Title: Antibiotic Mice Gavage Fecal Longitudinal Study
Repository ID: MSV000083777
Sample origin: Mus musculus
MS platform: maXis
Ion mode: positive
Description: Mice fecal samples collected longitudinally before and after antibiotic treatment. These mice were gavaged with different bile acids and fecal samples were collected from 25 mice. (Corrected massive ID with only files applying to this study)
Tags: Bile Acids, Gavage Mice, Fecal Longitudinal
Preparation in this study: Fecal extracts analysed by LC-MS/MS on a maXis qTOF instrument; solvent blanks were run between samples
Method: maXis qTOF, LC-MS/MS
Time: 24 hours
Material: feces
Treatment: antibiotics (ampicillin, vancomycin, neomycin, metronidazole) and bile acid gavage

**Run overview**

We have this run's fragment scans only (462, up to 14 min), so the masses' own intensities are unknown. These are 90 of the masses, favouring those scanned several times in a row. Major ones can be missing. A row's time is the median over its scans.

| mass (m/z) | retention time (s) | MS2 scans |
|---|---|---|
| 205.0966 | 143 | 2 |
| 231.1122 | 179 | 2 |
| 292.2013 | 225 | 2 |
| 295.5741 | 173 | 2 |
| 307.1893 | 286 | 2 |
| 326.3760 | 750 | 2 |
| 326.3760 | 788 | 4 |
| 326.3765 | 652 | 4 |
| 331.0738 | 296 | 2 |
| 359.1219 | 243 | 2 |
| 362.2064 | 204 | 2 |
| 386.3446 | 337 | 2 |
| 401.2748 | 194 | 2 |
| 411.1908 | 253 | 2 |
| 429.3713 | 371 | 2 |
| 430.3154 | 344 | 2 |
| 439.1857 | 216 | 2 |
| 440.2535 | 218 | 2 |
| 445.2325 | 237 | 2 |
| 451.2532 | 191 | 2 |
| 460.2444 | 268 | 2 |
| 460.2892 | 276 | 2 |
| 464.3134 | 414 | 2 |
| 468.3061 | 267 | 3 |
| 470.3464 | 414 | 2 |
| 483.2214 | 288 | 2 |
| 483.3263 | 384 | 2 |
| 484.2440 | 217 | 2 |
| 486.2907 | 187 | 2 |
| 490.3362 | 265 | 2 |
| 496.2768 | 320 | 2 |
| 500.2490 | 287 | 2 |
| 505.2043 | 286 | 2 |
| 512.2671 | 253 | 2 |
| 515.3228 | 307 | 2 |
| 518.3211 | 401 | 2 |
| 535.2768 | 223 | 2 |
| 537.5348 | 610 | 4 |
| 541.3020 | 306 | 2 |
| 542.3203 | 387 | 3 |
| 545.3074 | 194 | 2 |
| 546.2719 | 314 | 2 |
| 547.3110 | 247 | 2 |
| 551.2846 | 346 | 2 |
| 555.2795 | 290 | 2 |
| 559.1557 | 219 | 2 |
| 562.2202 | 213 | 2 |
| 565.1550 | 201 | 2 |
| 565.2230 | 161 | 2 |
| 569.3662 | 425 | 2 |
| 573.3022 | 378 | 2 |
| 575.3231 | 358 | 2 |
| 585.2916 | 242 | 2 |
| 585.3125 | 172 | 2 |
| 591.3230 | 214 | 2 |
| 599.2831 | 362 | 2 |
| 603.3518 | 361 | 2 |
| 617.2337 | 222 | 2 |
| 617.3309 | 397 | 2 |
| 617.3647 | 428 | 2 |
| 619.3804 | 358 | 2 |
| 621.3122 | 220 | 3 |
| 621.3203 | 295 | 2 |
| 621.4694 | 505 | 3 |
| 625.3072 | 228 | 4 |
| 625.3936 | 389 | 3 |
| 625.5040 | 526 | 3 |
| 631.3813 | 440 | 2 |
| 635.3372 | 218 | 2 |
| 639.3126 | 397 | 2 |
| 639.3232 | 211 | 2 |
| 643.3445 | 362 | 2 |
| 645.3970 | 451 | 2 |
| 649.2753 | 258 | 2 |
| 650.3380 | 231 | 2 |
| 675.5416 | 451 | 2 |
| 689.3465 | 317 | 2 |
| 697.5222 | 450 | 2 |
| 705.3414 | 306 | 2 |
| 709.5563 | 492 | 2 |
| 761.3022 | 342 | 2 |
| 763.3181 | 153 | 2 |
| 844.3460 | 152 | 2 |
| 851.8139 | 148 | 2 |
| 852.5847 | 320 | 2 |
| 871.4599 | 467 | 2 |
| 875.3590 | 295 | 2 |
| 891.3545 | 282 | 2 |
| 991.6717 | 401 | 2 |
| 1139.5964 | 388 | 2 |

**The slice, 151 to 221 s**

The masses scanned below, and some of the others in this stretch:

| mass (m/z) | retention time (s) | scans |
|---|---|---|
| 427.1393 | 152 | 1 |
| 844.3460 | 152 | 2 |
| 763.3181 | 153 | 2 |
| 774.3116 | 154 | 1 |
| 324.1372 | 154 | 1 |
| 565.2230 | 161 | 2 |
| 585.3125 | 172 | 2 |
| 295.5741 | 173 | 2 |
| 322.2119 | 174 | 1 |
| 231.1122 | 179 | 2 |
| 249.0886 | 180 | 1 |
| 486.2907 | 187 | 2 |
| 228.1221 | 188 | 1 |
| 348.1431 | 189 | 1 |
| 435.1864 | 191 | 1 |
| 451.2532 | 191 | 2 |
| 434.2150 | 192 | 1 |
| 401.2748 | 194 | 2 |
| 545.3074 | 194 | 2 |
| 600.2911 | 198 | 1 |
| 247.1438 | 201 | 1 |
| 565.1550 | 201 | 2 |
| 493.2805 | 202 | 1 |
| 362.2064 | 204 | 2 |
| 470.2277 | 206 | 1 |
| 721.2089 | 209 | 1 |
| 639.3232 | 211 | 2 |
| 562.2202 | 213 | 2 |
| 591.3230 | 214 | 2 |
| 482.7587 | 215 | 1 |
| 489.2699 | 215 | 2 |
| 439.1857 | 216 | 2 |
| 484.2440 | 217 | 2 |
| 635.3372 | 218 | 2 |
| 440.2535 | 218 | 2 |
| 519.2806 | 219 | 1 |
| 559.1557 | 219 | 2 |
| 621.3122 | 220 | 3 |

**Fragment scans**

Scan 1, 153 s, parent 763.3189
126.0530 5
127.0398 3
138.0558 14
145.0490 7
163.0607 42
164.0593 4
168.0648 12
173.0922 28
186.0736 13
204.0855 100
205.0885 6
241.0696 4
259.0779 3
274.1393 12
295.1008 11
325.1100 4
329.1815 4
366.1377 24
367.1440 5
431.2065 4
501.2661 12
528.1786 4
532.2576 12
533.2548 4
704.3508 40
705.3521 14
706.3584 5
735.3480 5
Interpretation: Fragments with one fitting formula: 173.0922 C7H13N2O3+, 138.0558 C7H8NO2+.

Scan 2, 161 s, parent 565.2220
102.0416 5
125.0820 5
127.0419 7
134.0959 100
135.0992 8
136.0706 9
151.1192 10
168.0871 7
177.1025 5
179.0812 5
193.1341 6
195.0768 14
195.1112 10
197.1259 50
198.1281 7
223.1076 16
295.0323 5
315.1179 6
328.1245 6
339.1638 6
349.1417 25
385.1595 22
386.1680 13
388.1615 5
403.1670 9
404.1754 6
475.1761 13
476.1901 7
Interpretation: Mass differences fit C6H12O6 to 385.1595. Fragments with one fitting formula: 134.0959 C9H12N+, 125.0820 C5H9N4+.

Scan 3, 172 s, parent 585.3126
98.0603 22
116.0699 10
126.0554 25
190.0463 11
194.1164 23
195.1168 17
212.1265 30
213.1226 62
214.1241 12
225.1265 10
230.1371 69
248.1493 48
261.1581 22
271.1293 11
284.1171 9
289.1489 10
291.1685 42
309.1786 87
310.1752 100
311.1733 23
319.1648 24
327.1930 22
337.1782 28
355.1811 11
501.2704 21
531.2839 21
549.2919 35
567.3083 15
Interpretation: C27H45N4O10+; most likely C27H44N4O10 as [M+H]+. No structure assigned. Estimated probability 0.85.
Possible structures for C27H44N4O10 [M+H]+ (probability): CC(C)CC(NCC(=O)C(O)C(O)C(O)CO)C(=O)N1CCCC1C(=O)N1CCCC1C(=O)N1CCCC1C(=O)O (in silico) (0.11) | CCC(C)C(NCC(=O)C(O)C(O)C(O)CO)C(=O)N1CCCC1C(=O)N1CCCC1C(=O)N1CCCC1C(=O)O (in silico) (0.03) | something else (0.86)
Annotated peaks: 549.2919 C27H41N4O8+ loss of 2 H2O | 531.2839 C27H39N4O7+ loss of 3 H2O | 355.1811 C12H27N4O8+ | 327.1930 C16H27N2O5+ | 319.1648 C17H23N2O4+ | 311.1733 C16H25NO5+• | 310.1752 C15H24N3O4+ | 284.1171 C19H14N3+ | 271.1293 C12H19N2O5+ | 248.1493 C11H22NO5+ | 213.1226 C10H17N2O3+ | 212.1265 C9H16N4O2+• | 195.1168 C15H15+ | 194.1164 C9H14N4O+• | 190.0463 C5H8N3O5+ | 126.0554 C6H8NO2+ | 116.0699 C5H10NO2+ | 98.0603 C5H8NO+

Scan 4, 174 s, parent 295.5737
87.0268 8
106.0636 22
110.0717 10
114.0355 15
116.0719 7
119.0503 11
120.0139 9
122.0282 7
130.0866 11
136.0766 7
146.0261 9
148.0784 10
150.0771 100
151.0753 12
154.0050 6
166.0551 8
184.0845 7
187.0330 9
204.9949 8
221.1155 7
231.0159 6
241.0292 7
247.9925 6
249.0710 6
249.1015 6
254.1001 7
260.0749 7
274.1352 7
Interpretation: Unknown.

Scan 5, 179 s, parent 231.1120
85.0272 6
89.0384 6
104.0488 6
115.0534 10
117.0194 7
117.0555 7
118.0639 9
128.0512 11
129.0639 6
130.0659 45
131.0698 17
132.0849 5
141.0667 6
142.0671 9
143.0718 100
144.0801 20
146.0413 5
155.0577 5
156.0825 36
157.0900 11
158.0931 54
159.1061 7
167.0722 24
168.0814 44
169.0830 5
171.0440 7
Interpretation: Ion formula C13H15N2O2+; adduct and structure open. This scan alone may not settle the call.

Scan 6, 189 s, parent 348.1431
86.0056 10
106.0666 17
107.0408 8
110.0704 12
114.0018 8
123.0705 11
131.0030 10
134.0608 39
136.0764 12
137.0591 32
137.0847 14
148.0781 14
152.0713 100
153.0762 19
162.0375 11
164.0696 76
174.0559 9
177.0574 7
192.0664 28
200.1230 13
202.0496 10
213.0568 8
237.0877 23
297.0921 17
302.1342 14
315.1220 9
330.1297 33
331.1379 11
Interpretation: C18H22NO6+; most likely C18H21NO6 as [M+H]+. No structure assigned.

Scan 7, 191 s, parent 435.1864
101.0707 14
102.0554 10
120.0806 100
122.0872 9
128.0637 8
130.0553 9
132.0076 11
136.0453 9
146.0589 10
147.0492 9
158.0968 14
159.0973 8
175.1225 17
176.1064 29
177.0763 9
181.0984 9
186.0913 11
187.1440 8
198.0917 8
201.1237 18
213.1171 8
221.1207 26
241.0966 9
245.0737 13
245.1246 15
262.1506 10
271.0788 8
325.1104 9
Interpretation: Fragments with one fitting formula: 158.0968 C11H12N+, 120.0806 C8H10N+, 102.0554 C4H8NO2+, 101.0707 C4H9N2O+. Commonly read as 120.0806 (phenylalanine immonium), though other structures fit.

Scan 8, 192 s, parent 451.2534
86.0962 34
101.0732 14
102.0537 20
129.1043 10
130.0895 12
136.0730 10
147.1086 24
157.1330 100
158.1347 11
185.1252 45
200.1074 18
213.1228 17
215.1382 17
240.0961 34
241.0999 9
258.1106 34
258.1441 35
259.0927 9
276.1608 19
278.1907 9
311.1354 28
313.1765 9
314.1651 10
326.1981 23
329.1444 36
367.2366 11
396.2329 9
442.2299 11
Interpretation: Fragments with one fitting formula: 86.0962 C5H12N+. Commonly read as 86.0962 (leucine or isoleucine immonium), though other structures fit.

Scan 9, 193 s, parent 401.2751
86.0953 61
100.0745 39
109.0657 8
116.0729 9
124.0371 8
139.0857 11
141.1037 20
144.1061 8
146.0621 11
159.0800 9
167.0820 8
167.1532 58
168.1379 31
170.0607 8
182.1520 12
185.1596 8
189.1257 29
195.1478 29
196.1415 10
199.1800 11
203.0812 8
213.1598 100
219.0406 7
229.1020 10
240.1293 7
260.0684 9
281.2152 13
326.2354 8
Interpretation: Best ion formula, uncertain: C19H37N4O5+. Estimated probability 0.52.
Annotated peaks: 213.1598 C11H21N2O2+ | 203.0812 C11H11N2O2+ | 199.1800 C11H23N2O+ | 189.1257 C11H15N3+• | 170.0607 C11H8NO+ | 168.1379 C10H18NO+ | 167.0820 C8H11N2O2+ | 159.0800 C11H11O+ | 139.0857 C7H11N2O+ | 109.0657 C7H9O+

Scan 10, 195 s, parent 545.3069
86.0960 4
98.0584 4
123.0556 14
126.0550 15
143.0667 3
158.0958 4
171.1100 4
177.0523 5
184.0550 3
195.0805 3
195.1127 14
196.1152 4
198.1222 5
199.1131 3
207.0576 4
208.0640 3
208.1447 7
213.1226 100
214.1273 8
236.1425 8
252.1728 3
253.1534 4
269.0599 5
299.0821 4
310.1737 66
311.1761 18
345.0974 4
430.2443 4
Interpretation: C27H41N6O6+; most likely C27H40N6O6 as [M+H]+. No structure assigned. Estimated probability 0.75.
Annotated peaks: 310.1737 C10H24N5O6+ | 236.1425 C17H18N+ | 213.1226 C10H17N2O3+ | 208.1447 C11H18N3O+ | 195.1127 C10H15N2O2+ | 177.0523 C6H5N6O+ | 126.0550 C6H8NO2+ | 123.0556 C6H7N2O+

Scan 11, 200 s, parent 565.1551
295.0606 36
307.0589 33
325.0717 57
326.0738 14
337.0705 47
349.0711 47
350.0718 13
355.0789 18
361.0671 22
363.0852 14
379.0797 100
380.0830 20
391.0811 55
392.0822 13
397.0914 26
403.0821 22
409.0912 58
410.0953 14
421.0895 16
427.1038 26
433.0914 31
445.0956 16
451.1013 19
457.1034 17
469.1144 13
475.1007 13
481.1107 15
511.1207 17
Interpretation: Ion formula C26H29O14+; adduct and structure open.

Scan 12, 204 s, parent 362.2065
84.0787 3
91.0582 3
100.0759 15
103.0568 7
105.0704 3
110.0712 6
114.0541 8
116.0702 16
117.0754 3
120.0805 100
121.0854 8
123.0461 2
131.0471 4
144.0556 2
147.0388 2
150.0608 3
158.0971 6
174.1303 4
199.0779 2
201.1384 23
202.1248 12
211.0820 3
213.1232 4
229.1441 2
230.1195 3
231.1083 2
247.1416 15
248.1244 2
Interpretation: Tentatively Val-Phe-Pro, CC(C)C(N)C(=O)NC(Cc1ccccc1)C(=O)N1CCCC1C(=O)O or a related isomer (C19H27N3O4, [M+H]+). Estimated probability 0.52. Class: Carboxylic acids and derivatives.
Possible structures for C19H27N3O4 [M+H]+ (probability): Val-Phe-Pro, CC(C)C(N)C(=O)NC(Cc1ccccc1)C(=O)N1CCCC1C(=O)O (0.07) | Phe-Val-Pro, CC(C)C(NC(=O)C(N)Cc1ccccc1)C(=O)N1CCCC1C(=O)O (0.05) | something else (0.88)
Annotated peaks: 201.1384 C13H17N2+ | 158.0971 C11H12N+ | 120.0805 C8H10N+ | 116.0702 C5H10NO2+ | 114.0541 C5H8NO2+ | 110.0712 C5H8N3+ | 100.0759 C5H10NO+

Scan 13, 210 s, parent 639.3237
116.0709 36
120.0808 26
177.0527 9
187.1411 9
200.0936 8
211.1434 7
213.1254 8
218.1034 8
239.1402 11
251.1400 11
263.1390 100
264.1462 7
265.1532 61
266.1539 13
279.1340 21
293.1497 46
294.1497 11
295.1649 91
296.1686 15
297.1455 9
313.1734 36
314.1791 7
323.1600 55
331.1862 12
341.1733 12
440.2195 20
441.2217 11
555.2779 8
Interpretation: C30H47N4O11+; most likely C30H46N4O11 as [M+H]+. No structure assigned. Estimated probability 0.71.
Possible structures for C30H46N4O11 [M+H]+ (probability): CC(C)CC(NC(=O)C(NCC(=O)C(O)C(O)C(O)CO)C(C)O)C(=O)NC(Cc1ccccc1)C(=O)N1CCCC1C(=O)O (in silico) (0.11) | CCC(C)C(NC(=O)C(NCC(=O)C(O)C(O)C(O)CO)C(C)O)C(=O)NC(Cc1ccccc1)C(=O)N1CCCC1C(=O)O (in silico) (0.06) | something else (0.83)
Annotated peaks: 555.2779 C28H43O11+ loss of C2H4N4 | 440.2195 C26H32O6+• | 331.1862 C15H27N2O6+ | 323.1600 C16H23N2O5+ | 297.1455 C14H21N2O5+ | 295.1649 C15H23N2O4+ | 294.1497 C19H20NO2+ | 293.1497 C15H21N2O4+ | 279.1340 C14H19N2O4+ | 263.1390 C14H19N2O3+ | 251.1400 C13H19N2O3+ | 239.1402 C12H19N2O3+ | 218.1034 C9H16NO5+ | 211.1434 C11H19N2O2+ | 120.0808 C8H10N+ | 116.0709 C5H10NO2+

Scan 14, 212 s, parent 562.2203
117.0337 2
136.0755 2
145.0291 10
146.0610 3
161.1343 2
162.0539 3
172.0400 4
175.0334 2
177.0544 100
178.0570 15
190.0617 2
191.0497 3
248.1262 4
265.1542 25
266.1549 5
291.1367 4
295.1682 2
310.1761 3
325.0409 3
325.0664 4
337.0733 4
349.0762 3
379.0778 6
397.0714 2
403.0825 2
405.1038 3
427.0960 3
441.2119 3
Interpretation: C27H36N3O8S+; most likely C27H35N3O8S as [M+H]+. No structure assigned. Estimated probability 0.81. Class: Cinnamic acids and derivatives.
Possible structures for C27H35N3O8S [M+H]+ (probability): COc1cc(C=CC(=O)NCCCCNC(=O)CC(SCC(N)C(=O)O)c2ccc(O)c(OC)c2)ccc1O (in silico) (0.17) | something else (0.83)
Annotated peaks: 325.0664 C13H13N2O8+ | 265.1542 C14H21N2O3+ | 177.0544 C10H9O3+ | 172.0400 C10H6NO2+ | 145.0291 C9H5O2+

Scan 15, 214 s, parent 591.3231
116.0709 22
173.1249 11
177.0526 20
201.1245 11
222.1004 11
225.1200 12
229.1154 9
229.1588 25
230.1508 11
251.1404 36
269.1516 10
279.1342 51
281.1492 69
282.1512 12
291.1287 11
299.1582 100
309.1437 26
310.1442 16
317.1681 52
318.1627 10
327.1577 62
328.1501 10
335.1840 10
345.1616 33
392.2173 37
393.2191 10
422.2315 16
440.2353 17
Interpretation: C26H47N4O11+; most likely C26H46N4O11 as [M+H]+. No structure assigned. Estimated probability 0.72.
Annotated peaks: 422.2315 C23H34O7+• | 345.1616 C10H25N4O9+ | 328.1501 C14H22N3O6+ | 317.1681 C9H25N4O8+ | 310.1442 C19H20NO3+ | 309.1437 C15H21N2O5+ | 291.1287 C10H19N4O6+ | 281.1492 C14H21N2O4+ | 279.1342 C14H19N2O4+ | 269.1516 C16H19N3O+• | 251.1404 C13H19N2O3+ | 230.1508 C10H20N3O3+ | 229.1588 C16H21O+ | 229.1154 C5H17N4O6+ | 225.1200 C6H17N4O5+ | 222.1004 C11H14N2O3+• | 201.1245 C9H17N2O3+ | 177.0526 C8H7N3O2+• | 116.0709 C5H10NO2+

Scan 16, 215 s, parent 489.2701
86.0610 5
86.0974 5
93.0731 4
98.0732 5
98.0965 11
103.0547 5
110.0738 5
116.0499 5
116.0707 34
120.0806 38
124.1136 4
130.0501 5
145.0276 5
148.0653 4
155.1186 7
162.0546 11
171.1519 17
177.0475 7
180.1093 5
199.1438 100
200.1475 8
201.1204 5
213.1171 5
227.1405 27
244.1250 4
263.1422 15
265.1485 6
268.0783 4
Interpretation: Best ion formula, uncertain: C25H37N4O6+. Estimated probability 0.54.
Annotated peaks: 263.1422 C19H19O+ | 199.1438 C10H19N2O2+ | 162.0546 C9H8NO2+ | 155.1186 C8H15N2O+ | 145.0276 C9H5O2+ | 130.0501 C5H8NO3+ | 120.0806 C8H10N+ | 116.0707 C5H10NO2+ | 116.0499 C8H6N+ | 103.0547 C8H7+ | 98.0965 C6H12N+ | 86.0974 C5H12N+ | 86.0610 C4H8NO+

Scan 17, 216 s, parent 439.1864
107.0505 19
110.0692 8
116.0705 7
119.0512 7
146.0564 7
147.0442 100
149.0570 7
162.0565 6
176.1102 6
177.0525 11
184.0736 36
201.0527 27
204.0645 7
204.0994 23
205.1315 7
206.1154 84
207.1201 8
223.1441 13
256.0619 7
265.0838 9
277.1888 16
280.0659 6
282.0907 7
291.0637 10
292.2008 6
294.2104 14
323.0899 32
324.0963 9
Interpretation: Fragments with one fitting formula: 116.0705 C5H10NO2+.

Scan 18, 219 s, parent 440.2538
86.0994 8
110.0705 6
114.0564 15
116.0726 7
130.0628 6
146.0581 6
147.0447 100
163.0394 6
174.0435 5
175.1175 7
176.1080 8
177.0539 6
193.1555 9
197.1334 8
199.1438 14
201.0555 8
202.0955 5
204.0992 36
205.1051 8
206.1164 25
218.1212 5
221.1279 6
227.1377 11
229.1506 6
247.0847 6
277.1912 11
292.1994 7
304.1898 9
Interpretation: Best ion formula, uncertain: C25H34N3O4+. Estimated probability 0.61.
Possible structures for C25H33N3O4 [M+H]+ (probability): O=C(C=Cc1ccc(O)cc1)NCCCCNCCCNC(=O)CCc1ccc(O)cc1 (in silico) (0.09) | O=C(C=Cc1ccc(O)cc1)NCCCNCCCCNC(=O)CCc1ccc(O)cc1 (in silico) (0.04) | something else (0.87)
Annotated peaks: 304.1898 C18H26NO3+ | 277.1912 C16H25N2O2+ | 221.1279 C12H17N2O2+ | 201.0555 C12H9O3+ | 199.1438 C10H19N2O2+ | 197.1334 C15H17+ | 193.1555 C8H21N2O3+ | 177.0539 C10H9O3+ | 176.1080 C11H14NO+ | 163.0394 C9H7O3+ | 147.0447 C9H7O2+ | 110.0705 C5H8N3+

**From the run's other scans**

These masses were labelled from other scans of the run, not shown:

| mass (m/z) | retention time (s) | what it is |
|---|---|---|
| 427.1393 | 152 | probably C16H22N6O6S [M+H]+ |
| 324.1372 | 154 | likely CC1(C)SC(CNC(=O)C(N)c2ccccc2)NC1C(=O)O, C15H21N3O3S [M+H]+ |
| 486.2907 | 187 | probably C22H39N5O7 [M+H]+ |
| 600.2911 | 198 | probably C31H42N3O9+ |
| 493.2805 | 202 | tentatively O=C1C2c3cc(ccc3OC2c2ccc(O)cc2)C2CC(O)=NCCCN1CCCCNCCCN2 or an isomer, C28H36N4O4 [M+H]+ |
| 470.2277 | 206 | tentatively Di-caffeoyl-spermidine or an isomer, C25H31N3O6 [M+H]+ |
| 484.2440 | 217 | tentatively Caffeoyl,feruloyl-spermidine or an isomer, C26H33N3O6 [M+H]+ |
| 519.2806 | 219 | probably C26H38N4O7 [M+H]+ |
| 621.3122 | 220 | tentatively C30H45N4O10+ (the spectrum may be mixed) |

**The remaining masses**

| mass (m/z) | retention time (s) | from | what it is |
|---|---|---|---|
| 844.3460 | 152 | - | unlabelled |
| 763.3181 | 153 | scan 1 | unlabelled |
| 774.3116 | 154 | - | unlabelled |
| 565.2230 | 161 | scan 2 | unlabelled |
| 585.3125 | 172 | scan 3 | probably C27H44N4O10 [M+H]+ |
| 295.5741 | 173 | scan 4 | unlabelled |
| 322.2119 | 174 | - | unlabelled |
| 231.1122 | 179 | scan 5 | probably C13H15N2O2+ |
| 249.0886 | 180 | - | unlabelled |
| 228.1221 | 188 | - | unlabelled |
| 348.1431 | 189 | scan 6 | probably C18H21NO6 [M+H]+ |
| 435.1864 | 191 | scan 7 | unlabelled |
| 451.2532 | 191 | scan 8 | unlabelled |
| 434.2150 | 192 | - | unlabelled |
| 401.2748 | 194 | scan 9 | tentatively C19H37N4O5+ |
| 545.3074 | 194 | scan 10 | probably C27H40N6O6 [M+H]+ |
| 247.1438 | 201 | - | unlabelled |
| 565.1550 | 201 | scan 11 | probably C26H29O14+ |
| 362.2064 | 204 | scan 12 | tentatively Val-Phe-Pro or an isomer, C19H27N3O4 [M+H]+ |
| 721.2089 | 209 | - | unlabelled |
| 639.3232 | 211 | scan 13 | probably C30H46N4O11 [M+H]+ |
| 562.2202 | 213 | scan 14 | probably C27H35N3O8S [M+H]+ |
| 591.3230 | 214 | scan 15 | probably C26H46N4O11 [M+H]+ |
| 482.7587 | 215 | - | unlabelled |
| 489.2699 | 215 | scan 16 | tentatively C25H37N4O6+ |
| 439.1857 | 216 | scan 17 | unlabelled |
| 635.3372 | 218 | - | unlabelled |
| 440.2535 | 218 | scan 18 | tentatively C25H34N3O4+ |
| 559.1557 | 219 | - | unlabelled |